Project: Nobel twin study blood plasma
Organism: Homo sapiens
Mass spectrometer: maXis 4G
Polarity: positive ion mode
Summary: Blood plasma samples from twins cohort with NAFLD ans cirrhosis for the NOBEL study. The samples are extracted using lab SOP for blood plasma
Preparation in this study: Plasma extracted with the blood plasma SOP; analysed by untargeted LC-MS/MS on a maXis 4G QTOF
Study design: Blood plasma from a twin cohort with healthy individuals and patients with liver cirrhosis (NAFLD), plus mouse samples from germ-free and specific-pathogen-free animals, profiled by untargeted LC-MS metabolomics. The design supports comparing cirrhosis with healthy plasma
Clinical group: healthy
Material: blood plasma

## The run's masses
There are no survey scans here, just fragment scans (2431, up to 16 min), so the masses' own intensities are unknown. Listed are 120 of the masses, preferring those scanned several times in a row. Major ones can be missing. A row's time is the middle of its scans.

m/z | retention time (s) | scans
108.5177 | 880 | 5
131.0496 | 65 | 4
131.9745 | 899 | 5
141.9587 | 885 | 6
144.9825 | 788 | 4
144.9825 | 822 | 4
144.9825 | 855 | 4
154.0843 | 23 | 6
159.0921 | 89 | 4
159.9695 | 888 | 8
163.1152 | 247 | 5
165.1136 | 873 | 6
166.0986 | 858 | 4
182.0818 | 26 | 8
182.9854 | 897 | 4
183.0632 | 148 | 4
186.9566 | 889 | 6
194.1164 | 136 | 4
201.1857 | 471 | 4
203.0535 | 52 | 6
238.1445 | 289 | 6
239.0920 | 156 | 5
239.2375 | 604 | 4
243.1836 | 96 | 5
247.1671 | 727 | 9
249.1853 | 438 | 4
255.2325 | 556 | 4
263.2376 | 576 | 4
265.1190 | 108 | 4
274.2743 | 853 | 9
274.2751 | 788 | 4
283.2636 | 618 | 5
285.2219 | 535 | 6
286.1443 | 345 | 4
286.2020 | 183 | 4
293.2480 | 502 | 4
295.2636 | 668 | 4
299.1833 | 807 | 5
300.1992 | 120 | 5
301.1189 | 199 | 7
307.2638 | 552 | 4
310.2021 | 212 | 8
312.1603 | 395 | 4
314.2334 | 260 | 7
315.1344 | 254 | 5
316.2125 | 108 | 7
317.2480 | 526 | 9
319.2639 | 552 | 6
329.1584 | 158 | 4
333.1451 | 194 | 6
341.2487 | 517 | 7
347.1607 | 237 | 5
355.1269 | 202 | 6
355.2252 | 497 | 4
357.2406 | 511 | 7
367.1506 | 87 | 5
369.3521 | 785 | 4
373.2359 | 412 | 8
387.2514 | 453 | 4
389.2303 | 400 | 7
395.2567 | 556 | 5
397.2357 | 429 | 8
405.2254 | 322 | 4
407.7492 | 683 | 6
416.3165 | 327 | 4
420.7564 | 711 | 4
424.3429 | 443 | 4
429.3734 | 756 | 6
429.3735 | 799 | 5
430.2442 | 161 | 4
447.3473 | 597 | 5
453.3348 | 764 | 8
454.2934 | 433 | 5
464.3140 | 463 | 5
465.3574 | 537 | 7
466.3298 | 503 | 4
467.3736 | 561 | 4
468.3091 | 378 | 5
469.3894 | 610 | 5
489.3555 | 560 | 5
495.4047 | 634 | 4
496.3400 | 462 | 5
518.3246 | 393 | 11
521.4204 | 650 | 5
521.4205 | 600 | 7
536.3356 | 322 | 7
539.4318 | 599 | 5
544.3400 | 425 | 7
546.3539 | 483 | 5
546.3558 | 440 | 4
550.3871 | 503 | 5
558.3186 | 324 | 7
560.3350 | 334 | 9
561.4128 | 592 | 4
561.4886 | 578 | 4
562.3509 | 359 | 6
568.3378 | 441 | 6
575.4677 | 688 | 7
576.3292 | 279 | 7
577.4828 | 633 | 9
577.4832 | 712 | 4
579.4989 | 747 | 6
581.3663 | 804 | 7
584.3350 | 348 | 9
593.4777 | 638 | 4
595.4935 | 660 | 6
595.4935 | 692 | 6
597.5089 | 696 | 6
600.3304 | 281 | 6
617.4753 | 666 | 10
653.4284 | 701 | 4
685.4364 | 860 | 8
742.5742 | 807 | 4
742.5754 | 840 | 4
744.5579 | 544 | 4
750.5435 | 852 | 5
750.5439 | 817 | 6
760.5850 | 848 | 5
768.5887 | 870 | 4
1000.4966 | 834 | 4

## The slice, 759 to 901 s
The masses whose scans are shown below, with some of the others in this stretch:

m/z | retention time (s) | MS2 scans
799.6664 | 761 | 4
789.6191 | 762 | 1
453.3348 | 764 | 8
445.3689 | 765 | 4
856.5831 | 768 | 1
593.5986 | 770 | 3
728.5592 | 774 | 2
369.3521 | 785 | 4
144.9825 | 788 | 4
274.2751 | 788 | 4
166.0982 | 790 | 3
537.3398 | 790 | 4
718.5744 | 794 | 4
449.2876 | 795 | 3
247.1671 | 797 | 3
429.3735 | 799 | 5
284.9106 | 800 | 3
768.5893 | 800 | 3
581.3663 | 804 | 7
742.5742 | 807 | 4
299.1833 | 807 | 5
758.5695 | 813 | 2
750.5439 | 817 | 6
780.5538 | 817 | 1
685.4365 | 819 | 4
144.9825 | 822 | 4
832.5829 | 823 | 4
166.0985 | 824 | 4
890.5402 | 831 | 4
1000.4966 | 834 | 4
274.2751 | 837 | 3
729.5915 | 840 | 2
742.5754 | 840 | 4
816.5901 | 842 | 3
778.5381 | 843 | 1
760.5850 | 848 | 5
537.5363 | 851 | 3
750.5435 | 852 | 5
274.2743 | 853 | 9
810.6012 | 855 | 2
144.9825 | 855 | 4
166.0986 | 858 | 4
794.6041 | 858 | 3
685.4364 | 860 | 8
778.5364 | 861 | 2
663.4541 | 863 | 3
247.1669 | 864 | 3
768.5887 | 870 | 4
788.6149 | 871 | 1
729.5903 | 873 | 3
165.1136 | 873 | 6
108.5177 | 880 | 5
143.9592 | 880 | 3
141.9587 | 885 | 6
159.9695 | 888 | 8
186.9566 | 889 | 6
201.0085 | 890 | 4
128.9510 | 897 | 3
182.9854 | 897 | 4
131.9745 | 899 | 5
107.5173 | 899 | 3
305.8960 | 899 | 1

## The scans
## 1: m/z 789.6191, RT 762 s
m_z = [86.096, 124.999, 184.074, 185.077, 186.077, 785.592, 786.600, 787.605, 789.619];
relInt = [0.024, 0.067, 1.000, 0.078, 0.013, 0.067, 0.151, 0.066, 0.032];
Tentatively the lipid PC 36:1 (C44H86NO8P, [M+H]+). The selected precursor is its M+1 isotope peak.

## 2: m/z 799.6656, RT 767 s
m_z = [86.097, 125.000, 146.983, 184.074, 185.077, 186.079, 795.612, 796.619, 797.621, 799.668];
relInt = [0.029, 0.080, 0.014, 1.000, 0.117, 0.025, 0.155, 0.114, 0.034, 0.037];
SM 41:2;O2, C46H91N2O6P, [M+H]+; sphingomyelin by its class-specific fragments.
Assigned peaks:
- 799.668: C46H92N2O6P+ (precursor)
- 184.074: C5H15NO4P+
- 125.000: C2H6O4P+

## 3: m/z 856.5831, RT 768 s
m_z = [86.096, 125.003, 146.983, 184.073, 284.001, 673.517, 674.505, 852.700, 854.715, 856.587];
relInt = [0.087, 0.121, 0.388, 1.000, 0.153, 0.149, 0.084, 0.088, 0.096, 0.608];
Likely formula C50H82NO8P ([M+H]+, ion C50H83NO8P+). Class: Glycerophospholipids.
Assigned peaks:
- 856.587: C50H83NO8P+ (precursor)
- 184.073: C5H15NO4P+
- 86.096: C5H12N+

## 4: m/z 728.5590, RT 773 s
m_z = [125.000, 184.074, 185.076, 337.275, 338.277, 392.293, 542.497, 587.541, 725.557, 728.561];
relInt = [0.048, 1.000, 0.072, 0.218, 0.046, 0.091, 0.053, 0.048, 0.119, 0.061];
Composition C41H79NO7P+; not identified further.
Assigned peaks:
- 728.561: C41H79NO7P+ (precursor)
- 587.541: C39H71O3+
- 542.497: C36H64NO2+
- 392.293: C20H43NO4P+
- 337.275: C21H37O3+
- 184.074: C5H15NO4P+
- 125.000: C2H6O4P+

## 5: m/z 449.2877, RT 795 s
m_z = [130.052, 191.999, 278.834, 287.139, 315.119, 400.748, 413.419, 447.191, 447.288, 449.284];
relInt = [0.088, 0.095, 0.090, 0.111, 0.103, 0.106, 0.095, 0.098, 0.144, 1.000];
Unassigned.

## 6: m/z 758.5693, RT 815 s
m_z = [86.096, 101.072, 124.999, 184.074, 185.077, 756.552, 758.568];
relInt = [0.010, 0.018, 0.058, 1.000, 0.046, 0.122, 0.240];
Fragments are those of a phosphatidylcholine. Mass fits PC 34:2, C42H80NO8P, as [M+H]+.
Assigned peaks:
- 758.568: C42H81NO8P+ (precursor)
- 184.074: C5H15NO4P+
- 124.999: C2H6O4P+

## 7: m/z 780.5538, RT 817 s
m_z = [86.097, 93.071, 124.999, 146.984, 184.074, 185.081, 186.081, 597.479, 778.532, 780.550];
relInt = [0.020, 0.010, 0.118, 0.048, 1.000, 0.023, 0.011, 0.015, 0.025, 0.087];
Comes out with scan 6, and together they fit one molecule, C42H80NO8P, as [M+H]+ there and [M+Na]+ here. So this ion is probably C42H80NNaO8P+.
Assigned peaks:
- 780.550: C42H80NNaO8P+ (precursor)
- 146.984: C4H4O4P+

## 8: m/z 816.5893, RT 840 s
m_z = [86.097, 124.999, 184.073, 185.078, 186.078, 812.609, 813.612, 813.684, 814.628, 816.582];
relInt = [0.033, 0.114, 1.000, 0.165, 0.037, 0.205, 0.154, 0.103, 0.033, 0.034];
Composition C46H84NNaO7P+; not identified further. This ion alone may not settle the call.

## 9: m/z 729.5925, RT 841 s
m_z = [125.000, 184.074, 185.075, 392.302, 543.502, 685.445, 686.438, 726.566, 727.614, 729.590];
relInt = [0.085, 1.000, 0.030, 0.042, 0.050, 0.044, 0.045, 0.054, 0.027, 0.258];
sphingomyelin; SM 36:2;O2; C41H81N2O6P; [M+H]+.
Assigned peaks:
- 729.590: C41H82N2O6P+ (precursor)
- 184.074: C5H15NO4P+
- 125.000: C2H6O4P+

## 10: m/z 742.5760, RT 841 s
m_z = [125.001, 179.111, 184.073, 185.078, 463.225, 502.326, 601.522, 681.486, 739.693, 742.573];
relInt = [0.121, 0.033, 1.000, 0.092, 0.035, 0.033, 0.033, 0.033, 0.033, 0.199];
Level 3: PC O-34:3 | C42H80NO7P | [M+H]+.
Assigned peaks:
- 742.573: C42H81NO7P+ (precursor)
- 184.073: C5H15NO4P+
- 125.001: C2H6O4P+

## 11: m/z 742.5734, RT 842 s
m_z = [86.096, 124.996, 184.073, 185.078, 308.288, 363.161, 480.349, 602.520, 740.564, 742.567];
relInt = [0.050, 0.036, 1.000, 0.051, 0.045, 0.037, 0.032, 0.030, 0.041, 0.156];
Lipid: PC O-34:3 (C42H80NO7P, [M+H]+). Sum composition; the individual chains are not resolved.
Assigned peaks:
- 184.073: C5H15NO4P+
- 86.096: C5H12N+

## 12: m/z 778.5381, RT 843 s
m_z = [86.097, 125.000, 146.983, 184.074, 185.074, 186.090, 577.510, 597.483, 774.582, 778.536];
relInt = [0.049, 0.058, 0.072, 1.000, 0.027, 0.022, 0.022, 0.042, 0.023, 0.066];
Likely formula C44H76NO8P ([M+H]+, ion C44H77NO8P+). Class: Glycerophospholipids.
Assigned peaks:
- 778.536: C44H77NO8P+ (precursor)
- 184.074: C5H15NO4P+
- 125.000: C2H6O4P+
- 86.097: C5H12N+

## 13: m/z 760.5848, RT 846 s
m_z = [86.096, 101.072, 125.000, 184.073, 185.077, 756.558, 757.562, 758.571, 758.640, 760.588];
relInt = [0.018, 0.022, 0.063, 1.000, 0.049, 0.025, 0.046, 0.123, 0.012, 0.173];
Lipid: PC 34:1 (C42H82NO8P, [M+H]+). Only the total of carbons and double bonds is known.
Assigned peaks:
- 760.588: C42H83NO8P+ (precursor)
- 184.073: C5H15NO4P+
- 125.000: C2H6O4P+

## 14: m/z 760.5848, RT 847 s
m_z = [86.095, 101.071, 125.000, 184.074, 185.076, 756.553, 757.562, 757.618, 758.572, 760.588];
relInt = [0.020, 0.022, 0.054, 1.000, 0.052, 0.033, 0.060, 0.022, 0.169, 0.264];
Level 3: PC 34:1 | C42H82NO8P | [M+H]+.
Assigned peaks:
- 760.588: C42H83NO8P+ (precursor)
- 184.074: C5H15NO4P+
- 125.000: C2H6O4P+

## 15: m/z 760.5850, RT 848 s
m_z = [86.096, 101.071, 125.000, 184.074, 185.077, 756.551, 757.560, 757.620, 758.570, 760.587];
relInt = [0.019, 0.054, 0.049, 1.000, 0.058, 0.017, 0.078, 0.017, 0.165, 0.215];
Fragments are those of a phosphatidylcholine. Mass fits PC 34:1, C42H82NO8P, as [M+H]+.
Assigned peaks:
- 760.587: C42H83NO8P+ (precursor)
- 184.074: C5H15NO4P+
- 125.000: C2H6O4P+

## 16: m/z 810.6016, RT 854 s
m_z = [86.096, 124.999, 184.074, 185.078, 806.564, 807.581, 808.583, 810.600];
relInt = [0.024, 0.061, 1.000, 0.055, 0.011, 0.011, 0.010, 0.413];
PC 38:4, C46H84NO8P, [M+H]+; phosphatidylcholine by its class-specific fragments.
Assigned peaks:
- 810.600: C46H85NO8P+ (precursor)
- 184.074: C5H15NO4P+
- 124.999: C2H6O4P+

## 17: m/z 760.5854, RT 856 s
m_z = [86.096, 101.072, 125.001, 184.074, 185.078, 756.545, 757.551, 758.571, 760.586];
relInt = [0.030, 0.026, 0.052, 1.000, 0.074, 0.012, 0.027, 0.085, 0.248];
phosphatidylcholine; PC 34:1; C42H82NO8P; [M+H]+.
Assigned peaks:
- 760.586: C42H83NO8P+ (precursor)
- 184.074: C5H15NO4P+
- 125.001: C2H6O4P+

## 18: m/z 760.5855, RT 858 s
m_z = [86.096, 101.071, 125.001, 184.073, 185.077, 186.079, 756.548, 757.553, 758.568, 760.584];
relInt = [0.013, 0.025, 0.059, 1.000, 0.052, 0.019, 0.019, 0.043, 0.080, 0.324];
Lipid: PC 34:1 (C42H82NO8P, [M+H]+).
Assigned peaks:
- 760.584: C42H83NO8P+ (precursor)
- 184.073: C5H15NO4P+
- 125.001: C2H6O4P+

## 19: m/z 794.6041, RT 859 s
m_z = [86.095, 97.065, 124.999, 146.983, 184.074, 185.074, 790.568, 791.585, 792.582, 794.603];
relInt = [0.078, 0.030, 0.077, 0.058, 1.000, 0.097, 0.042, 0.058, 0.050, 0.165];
[M+H]+ of PC O-38:5, C46H84NO7P.
Assigned peaks:
- 794.603: C46H85NO7P+ (precursor)
- 184.074: C5H15NO4P+

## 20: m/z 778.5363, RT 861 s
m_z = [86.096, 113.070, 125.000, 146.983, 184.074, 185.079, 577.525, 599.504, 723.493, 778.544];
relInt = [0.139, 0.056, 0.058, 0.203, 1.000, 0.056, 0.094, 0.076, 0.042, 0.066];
[M+H]+ of PC 36:6, C44H76NO8P.
Assigned peaks:
- 778.544: C44H77NO8P+ (precursor)
- 599.504: C39H67O4+
- 184.074: C5H15NO4P+
- 125.000: C2H6O4P+
- 86.096: C5H12N+

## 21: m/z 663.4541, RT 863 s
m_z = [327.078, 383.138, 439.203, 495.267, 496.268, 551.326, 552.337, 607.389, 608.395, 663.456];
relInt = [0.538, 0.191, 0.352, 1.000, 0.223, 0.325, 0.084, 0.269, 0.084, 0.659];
Putatively Tris(2,4-di-tert-butylphenyl)phosphate (C42H63O4P, [M+H]+): CC(C)(C)c1ccc(OP(=O)(Oc2ccc(C(C)(C)C)cc2C(C)(C)C)Oc2ccc(C(C)(C)C)cc2C(C)(C)C)c(C(C)(C)C)c1.
Assigned peaks:
- 663.456: C42H64O4P+ (precursor)
- 495.267: C30H40O4P+
- 439.203: C26H32O4P+
- 327.078: C18H16O4P+

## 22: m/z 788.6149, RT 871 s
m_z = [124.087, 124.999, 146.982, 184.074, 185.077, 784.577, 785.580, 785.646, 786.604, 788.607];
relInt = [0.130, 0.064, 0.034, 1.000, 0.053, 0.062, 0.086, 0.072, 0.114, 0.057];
Likely formula C44H86NO8P ([M+H]+, ion C44H87NO8P+). Class: Glycerophospholipids. This scan alone may not settle the call.
Assigned peaks:
- 184.074: C5H15NO4P+
- 124.999: C2H6O4P+

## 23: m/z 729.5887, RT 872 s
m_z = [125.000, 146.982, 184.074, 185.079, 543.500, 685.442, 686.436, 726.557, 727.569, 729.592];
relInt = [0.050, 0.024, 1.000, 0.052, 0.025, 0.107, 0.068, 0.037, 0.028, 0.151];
Likely formula C41H81N2O6P ([M+H]+, ion C41H82N2O6P+).
Assigned peaks:
- 729.592: C41H82N2O6P+ (precursor)
- 184.074: C5H15NO4P+
- 125.000: C2H6O4P+

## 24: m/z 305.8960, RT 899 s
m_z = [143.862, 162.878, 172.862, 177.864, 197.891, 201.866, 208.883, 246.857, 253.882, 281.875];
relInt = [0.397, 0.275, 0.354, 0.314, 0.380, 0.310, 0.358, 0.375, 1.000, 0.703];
Reads as inorganic or metal-containing ion.

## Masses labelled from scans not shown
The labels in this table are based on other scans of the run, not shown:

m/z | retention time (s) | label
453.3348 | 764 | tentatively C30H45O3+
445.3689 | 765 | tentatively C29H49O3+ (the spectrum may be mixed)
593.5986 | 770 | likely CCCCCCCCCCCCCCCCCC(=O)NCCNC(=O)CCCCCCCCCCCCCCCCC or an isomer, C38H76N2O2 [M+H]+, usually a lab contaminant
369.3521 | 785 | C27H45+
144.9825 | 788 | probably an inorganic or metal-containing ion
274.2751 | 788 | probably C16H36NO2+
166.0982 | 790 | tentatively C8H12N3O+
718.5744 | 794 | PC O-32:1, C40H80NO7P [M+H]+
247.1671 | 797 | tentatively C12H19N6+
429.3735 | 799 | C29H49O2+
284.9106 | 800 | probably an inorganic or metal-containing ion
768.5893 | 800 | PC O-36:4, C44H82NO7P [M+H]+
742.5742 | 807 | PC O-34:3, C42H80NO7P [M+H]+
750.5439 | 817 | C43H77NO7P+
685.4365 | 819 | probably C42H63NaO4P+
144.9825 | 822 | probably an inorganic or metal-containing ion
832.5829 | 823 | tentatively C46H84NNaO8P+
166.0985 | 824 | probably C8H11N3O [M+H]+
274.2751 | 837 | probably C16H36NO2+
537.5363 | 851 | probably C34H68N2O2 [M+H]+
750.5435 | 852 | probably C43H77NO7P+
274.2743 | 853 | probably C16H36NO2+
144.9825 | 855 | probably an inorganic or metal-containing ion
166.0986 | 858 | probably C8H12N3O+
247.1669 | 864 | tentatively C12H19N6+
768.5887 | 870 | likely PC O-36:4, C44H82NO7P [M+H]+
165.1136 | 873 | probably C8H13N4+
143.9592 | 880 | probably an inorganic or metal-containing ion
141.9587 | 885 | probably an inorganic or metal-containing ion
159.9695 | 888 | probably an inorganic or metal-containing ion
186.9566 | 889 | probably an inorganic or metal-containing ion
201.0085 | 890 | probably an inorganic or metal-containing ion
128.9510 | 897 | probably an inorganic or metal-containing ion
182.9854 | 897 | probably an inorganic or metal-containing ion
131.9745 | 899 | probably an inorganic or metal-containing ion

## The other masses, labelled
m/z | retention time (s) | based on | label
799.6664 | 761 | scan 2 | SM 41:2;O2, C46H91N2O6P [M+H]+
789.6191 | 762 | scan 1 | perhaps an isotope peak of C44H87NO8P+
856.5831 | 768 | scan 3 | probably C50H82NO8P [M+H]+
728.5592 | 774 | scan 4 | C41H79NO7P+
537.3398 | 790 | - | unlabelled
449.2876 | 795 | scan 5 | unlabelled
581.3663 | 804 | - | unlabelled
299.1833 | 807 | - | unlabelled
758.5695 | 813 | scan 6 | PC 34:2, C42H80NO8P [M+H]+
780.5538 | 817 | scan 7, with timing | probably [M+Na]+ of the molecule that gives 758.5695 (PC 34:2)
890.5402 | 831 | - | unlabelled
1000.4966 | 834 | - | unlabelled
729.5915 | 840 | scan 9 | SM 36:2;O2, C41H81N2O6P [M+H]+
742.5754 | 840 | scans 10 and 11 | PC O-34:3, C42H80NO7P [M+H]+
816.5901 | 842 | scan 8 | probably C46H84NNaO7P+
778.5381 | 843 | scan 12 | probably C44H76NO8P [M+H]+
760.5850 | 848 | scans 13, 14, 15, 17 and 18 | PC 34:1, C42H82NO8P [M+H]+
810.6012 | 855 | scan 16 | PC 38:4, C46H84NO8P [M+H]+
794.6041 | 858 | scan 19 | PC O-38:5, C46H84NO7P [M+H]+
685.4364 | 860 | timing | probably [M+Na]+ of the molecule that gives 663.4541 (putatively Tris(2,4-di-tert-butylphenyl)phosphate), usually a lab contaminant
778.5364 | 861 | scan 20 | PC 36:6, C44H76NO8P [M+H]+
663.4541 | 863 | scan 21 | putatively Tris(2,4-di-tert-butylphenyl)phosphate, C42H63O4P [M+H]+, usually a lab contaminant
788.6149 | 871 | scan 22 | probably C44H86NO8P [M+H]+
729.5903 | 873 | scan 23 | probably C41H81N2O6P [M+H]+
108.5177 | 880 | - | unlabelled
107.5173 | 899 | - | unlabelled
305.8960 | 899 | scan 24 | probably an inorganic or metal-containing ion

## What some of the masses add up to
- At 813 s, 2 masses probably come from one molecule, PC 34:2 (C42H80NO8P): 758.5695 [M+H]+ and 780.5538 [M+Na]+.
- At 863 s, 2 masses probably come from one molecule, putatively Tris(2,4-di-tert-butylphenyl)phosphate (C42H63O4P), usually a lab contaminant: 663.4541 [M+H]+ and 685.4364 [M+Na]+.